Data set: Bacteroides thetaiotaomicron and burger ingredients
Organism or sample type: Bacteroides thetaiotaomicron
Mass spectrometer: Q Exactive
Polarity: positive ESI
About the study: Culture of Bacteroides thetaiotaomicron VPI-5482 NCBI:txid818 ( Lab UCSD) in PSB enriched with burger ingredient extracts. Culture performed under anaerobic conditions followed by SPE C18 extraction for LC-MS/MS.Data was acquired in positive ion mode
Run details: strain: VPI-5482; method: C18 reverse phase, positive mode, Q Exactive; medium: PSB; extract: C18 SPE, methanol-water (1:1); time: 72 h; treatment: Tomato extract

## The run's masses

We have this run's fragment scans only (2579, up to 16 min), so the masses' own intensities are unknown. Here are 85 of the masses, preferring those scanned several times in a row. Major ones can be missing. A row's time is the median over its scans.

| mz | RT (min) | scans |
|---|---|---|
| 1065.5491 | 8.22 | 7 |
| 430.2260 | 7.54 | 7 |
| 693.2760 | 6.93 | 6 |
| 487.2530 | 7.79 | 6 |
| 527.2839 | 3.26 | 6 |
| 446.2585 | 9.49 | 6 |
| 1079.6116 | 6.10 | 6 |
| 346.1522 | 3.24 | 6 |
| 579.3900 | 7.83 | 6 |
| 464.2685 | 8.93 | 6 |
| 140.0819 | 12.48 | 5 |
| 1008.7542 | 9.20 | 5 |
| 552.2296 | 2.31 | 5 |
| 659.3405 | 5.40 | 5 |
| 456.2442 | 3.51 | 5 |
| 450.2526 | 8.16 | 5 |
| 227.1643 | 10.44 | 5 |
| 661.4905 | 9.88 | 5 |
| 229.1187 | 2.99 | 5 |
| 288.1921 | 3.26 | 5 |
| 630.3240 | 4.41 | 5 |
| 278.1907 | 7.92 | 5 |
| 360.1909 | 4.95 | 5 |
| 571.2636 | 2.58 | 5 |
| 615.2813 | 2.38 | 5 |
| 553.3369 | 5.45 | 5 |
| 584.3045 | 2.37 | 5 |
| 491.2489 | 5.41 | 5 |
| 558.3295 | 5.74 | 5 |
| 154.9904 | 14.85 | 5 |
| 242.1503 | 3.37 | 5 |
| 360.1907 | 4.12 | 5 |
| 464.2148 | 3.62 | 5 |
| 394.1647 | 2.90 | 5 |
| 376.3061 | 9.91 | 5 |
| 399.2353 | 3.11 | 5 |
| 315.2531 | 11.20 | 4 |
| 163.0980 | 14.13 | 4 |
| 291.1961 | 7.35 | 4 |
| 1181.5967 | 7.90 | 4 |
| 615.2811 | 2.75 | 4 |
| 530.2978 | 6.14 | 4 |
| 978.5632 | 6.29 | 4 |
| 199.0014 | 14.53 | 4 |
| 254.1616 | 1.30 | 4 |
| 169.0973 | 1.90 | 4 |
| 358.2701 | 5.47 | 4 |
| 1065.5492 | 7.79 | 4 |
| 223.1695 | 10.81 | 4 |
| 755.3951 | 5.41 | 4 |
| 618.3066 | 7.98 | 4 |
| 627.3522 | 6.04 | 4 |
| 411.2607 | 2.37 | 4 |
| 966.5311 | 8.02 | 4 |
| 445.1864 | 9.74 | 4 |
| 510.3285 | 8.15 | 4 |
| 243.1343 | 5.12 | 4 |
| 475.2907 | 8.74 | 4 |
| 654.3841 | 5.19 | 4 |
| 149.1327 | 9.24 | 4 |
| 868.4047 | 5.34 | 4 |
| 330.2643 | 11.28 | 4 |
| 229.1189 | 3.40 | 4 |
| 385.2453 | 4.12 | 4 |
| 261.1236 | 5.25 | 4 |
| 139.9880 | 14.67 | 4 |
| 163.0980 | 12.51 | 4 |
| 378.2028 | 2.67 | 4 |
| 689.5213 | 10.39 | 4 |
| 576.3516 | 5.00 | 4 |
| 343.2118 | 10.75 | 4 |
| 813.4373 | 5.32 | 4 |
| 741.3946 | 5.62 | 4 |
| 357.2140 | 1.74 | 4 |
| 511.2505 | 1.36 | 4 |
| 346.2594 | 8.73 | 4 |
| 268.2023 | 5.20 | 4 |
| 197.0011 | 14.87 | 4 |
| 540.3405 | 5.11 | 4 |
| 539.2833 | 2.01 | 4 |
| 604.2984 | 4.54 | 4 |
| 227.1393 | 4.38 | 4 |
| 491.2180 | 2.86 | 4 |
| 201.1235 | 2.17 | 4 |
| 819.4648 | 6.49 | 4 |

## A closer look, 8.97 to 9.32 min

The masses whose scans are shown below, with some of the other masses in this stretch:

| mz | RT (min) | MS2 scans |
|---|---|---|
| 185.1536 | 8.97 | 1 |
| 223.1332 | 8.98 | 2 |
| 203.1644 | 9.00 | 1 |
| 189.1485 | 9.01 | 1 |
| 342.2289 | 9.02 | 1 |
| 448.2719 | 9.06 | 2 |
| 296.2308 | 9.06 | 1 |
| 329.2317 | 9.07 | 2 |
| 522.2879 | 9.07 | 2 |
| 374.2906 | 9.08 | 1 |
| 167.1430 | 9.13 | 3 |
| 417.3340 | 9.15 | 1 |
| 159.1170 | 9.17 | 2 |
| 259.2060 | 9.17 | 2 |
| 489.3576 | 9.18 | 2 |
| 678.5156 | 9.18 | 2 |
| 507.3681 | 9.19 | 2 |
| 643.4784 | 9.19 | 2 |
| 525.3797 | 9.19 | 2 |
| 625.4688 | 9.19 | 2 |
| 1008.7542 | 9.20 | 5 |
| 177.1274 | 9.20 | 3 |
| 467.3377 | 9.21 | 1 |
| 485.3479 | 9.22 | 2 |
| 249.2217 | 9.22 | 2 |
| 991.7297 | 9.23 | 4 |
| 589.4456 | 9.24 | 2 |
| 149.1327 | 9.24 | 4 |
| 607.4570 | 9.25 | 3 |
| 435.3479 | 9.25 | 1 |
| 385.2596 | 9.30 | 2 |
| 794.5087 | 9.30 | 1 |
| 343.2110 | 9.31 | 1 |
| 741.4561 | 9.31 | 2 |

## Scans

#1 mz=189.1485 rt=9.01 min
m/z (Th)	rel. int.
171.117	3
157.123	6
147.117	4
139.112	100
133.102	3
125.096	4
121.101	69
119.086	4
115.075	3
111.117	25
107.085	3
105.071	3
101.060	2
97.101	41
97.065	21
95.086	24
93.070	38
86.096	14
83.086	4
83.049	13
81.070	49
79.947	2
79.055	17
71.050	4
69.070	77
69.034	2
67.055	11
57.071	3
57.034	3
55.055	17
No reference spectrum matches. Formula: undetermined. Fragments with one fitting formula: 157.123 C9H17O2+, 111.117 C8H15+, 97.101 C7H13+, 69.070 C5H9+, 55.055 C4H7+.

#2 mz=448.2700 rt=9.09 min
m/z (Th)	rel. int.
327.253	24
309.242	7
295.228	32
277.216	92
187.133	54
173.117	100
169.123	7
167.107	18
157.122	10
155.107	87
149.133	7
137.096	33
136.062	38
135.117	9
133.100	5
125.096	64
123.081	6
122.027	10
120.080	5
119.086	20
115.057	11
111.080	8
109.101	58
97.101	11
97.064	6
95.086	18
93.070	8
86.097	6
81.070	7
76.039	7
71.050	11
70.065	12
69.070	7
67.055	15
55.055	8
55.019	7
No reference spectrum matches. Ranked ion formulas (unconfirmed): C25H38NO6+ 0.81. Under C25H38NO6+: assigned product ions: 277.216 C18H29O2+, 173.117 C9H17O3+, 155.107 C9H15O2+, 125.096 C8H13O+.

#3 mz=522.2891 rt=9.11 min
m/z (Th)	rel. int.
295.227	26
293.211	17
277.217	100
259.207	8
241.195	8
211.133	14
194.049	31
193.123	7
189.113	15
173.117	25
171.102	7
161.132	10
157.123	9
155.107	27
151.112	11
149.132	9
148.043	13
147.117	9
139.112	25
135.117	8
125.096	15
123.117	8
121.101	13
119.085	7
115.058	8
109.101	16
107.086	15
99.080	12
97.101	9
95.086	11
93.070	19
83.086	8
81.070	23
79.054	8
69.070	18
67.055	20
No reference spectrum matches. Ranked ion formulas (unconfirmed): C28H44NO6S+ 0.86. Under C28H44NO6S+: fragments: 295.227 C18H31O3+, 277.217 C18H29O2+, 194.049 C6H12NO4S+, 155.107 C9H15O2+.

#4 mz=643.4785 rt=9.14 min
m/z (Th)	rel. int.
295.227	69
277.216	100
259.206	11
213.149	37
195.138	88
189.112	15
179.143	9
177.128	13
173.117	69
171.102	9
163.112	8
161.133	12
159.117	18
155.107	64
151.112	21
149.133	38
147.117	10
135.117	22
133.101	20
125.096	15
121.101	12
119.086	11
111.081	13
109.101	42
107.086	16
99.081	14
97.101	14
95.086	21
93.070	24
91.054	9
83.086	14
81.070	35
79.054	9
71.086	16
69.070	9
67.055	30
Best ion formula, uncertain: C36H67O9+. This ion alone may not settle the call. (p = 0.84)

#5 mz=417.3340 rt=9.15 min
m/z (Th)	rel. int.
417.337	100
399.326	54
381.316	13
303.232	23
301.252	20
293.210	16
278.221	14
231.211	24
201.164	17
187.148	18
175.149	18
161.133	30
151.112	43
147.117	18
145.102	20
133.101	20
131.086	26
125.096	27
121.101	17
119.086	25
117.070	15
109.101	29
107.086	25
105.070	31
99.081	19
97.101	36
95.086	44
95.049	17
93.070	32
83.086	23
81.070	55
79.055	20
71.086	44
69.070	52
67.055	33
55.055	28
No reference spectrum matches. Formula: undetermined. Fragments with one fitting formula: 151.112 C10H15O+, 95.086 C7H11+, 81.070 C6H9+, 71.086 C5H11+, 69.070 C5H9+.

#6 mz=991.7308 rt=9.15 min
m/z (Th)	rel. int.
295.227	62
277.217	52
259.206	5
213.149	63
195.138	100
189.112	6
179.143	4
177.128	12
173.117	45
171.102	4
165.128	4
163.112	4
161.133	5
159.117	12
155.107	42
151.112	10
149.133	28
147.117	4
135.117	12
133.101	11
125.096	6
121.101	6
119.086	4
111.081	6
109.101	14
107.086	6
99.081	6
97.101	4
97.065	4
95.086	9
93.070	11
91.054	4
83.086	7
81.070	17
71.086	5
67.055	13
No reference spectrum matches. Formula: undetermined. Fragments with one fitting formula: 173.117 C9H17O3+, 155.107 C9H15O2+, 149.133 C11H17+, 109.101 C8H13+, 81.070 C6H9+.

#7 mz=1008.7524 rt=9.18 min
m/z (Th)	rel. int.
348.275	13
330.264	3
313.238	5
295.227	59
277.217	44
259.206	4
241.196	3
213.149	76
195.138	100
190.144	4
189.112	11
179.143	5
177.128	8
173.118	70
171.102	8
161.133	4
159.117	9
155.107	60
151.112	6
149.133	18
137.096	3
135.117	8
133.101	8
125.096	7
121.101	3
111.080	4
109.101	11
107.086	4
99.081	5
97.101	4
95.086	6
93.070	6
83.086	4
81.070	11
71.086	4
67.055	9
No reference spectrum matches. Formula: undetermined. Fragments with one fitting formula: 173.118 C9H17O3+, 155.107 C9H15O2+, 149.133 C11H17+, 109.101 C8H13+, 81.070 C6H9+.

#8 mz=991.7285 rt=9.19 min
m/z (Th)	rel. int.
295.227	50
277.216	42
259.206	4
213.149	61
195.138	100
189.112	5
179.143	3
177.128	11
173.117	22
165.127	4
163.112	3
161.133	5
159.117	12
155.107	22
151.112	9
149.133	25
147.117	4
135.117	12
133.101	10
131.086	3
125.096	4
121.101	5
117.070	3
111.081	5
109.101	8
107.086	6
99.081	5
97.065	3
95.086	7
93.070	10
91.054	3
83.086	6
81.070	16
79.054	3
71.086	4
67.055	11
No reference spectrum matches. Formula: undetermined. Fragments with one fitting formula: 173.117 C9H17O3+, 159.117 C12H15+, 155.107 C9H15O2+, 149.133 C11H17+, 81.070 C6H9+.

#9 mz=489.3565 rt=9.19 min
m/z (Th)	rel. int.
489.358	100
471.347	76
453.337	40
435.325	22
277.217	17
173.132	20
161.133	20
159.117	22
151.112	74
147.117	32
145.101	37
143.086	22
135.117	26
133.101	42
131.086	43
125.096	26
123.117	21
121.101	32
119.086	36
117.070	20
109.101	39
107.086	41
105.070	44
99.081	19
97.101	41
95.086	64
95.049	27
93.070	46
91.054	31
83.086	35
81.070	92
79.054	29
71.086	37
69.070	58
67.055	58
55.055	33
Peaks explained: 471.347 C30H47O4+, 81.070 C6H9+. Composition C30H49O5+; not identified further. (p = 0.99)

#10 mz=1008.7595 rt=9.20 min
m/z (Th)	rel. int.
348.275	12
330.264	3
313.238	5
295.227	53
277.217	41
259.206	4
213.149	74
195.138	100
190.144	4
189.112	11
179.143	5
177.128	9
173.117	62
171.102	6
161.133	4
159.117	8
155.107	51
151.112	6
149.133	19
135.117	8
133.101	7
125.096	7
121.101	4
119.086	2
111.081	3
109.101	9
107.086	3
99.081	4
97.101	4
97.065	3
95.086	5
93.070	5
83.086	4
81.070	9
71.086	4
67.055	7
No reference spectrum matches. Formula: undetermined. Fragments with one fitting formula: 173.117 C9H17O3+, 155.107 C9H15O2+, 149.133 C11H17+, 109.101 C8H13+, 81.070 C6H9+.

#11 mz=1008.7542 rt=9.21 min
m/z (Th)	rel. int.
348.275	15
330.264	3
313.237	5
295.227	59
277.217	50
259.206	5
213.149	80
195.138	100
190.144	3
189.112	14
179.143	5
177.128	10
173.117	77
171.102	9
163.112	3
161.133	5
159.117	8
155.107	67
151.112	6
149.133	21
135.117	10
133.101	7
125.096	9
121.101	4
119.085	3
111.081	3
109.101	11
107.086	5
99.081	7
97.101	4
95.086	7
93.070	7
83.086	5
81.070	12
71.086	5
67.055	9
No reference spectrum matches. Formula: undetermined. Fragments with one fitting formula: 173.117 C9H17O3+, 155.107 C9H15O2+, 149.133 C11H17+, 109.101 C8H13+, 81.070 C6H9+.

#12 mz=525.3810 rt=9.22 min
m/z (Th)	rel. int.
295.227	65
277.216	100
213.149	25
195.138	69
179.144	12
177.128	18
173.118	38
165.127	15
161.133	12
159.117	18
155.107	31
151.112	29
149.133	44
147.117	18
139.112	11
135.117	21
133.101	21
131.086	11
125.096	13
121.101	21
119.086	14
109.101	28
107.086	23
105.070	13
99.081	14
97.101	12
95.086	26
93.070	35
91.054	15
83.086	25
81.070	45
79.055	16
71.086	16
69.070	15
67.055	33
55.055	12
Best ion formula, uncertain: C30H53O7+. This ion alone may not settle the call. (p = 0.56)

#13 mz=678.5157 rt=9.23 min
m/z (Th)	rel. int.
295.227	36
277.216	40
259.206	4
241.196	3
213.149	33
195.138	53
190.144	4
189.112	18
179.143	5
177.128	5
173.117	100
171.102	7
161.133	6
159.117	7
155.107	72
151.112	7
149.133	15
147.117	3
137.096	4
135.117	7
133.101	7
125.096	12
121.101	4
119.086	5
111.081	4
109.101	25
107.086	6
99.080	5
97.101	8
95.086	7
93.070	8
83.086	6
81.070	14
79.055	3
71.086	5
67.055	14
Assigned ions: 277.216 C18H29O2+, 195.138 C12H19O2+, 173.117 C9H17O3+, 155.107 C9H15O2+. C36H72NO10+; most likely C36H68O10 as [M+NH4]+. No structure assigned. (p = 0.75)

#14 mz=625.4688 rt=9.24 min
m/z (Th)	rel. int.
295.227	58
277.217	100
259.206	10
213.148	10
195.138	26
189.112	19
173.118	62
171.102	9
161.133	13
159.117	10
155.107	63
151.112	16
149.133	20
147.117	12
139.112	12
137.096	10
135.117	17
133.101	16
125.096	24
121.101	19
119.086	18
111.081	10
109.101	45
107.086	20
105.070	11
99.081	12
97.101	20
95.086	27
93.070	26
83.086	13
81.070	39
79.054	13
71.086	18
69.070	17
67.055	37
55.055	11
Elutes with scan 13, and the two masses fit one molecule, C36H68O10, as [M+NH4]+ there and [M+H-2H2O]+ here. The ion is then C36H65O8+.

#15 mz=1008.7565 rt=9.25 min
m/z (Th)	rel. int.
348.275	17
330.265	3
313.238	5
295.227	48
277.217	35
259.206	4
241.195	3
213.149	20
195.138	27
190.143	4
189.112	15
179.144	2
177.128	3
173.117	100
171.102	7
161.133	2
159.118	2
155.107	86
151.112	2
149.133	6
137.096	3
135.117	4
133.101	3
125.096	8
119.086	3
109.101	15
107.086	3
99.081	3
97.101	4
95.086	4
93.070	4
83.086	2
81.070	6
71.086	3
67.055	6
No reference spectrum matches. Formula: undetermined. Fragments with one fitting formula: 173.117 C9H17O3+, 171.102 C9H15O3+, 155.107 C9H15O2+, 125.096 C8H13O+, 109.101 C8H13+.

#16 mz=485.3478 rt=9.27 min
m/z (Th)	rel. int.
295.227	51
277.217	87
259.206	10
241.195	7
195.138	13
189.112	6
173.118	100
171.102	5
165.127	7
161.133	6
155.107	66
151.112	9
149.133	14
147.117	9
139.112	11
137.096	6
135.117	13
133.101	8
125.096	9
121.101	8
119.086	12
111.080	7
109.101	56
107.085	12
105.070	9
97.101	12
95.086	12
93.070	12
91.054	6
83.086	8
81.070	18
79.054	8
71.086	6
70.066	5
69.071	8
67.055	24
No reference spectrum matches. Ranked ion formulas (unconfirmed): C27H49O7+ 0.87. The first would be C27H48O7 as [M+H]+. Under C27H49O7+: assigned product ions: 277.217 C18H29O2+, 173.118 C9H17O3+, 155.107 C9H15O2+.

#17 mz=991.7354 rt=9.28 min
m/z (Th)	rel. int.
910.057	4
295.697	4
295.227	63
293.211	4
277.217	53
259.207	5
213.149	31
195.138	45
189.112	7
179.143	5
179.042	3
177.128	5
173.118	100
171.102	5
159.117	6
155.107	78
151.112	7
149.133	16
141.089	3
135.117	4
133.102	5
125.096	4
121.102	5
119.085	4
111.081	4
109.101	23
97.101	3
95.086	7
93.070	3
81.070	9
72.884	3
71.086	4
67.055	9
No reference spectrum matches. Formula: undetermined. Fragments with one fitting formula: 173.118 C9H17O3+, 155.107 C9H15O2+, 149.133 C11H17+, 109.101 C8H13+, 67.055 C5H7+.

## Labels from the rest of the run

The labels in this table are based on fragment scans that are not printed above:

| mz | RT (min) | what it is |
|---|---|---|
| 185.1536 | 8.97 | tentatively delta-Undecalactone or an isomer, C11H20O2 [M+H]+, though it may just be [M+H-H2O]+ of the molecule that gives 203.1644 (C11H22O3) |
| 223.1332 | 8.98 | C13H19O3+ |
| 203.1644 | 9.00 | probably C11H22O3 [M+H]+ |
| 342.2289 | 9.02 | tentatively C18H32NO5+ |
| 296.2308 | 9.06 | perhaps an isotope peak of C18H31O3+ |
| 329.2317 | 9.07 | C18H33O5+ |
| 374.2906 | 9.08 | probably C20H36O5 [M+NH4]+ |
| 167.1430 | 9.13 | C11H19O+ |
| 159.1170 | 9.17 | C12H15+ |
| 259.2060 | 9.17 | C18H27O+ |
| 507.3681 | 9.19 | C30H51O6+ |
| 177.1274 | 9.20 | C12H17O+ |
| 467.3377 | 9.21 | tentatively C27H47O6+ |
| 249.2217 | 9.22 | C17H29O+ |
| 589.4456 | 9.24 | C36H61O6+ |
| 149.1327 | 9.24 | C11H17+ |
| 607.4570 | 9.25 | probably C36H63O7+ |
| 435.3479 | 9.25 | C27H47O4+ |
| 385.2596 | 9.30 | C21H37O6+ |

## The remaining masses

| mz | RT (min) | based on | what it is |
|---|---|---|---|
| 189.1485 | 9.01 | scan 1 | unknown |
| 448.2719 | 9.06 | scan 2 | unknown |
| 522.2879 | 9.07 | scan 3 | unknown |
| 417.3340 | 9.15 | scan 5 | unknown |
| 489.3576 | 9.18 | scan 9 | C30H49O5+ |
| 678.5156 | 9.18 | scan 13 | probably C36H68O10 [M+NH4]+ |
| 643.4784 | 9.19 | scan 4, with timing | probably [M+H-H2O]+ of the molecule that gives 678.5156 (C36H68O10) |
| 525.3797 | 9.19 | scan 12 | tentatively C30H53O7+ |
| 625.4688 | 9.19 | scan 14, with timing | probably [M+H-2H2O]+ of the molecule that gives 678.5156 (C36H68O10) |
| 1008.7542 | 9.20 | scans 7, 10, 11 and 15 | unknown |
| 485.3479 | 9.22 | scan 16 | unknown |
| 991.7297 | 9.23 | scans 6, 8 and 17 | unknown |
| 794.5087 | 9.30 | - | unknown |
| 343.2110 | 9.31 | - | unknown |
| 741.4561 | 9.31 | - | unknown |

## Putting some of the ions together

- At 9.18 min, 3 masses probably come from one molecule, C36H68O10: 678.5156 [M+NH4]+, 643.4784 [M+H-H2O]+ and 625.4688 [M+H-2H2O]+.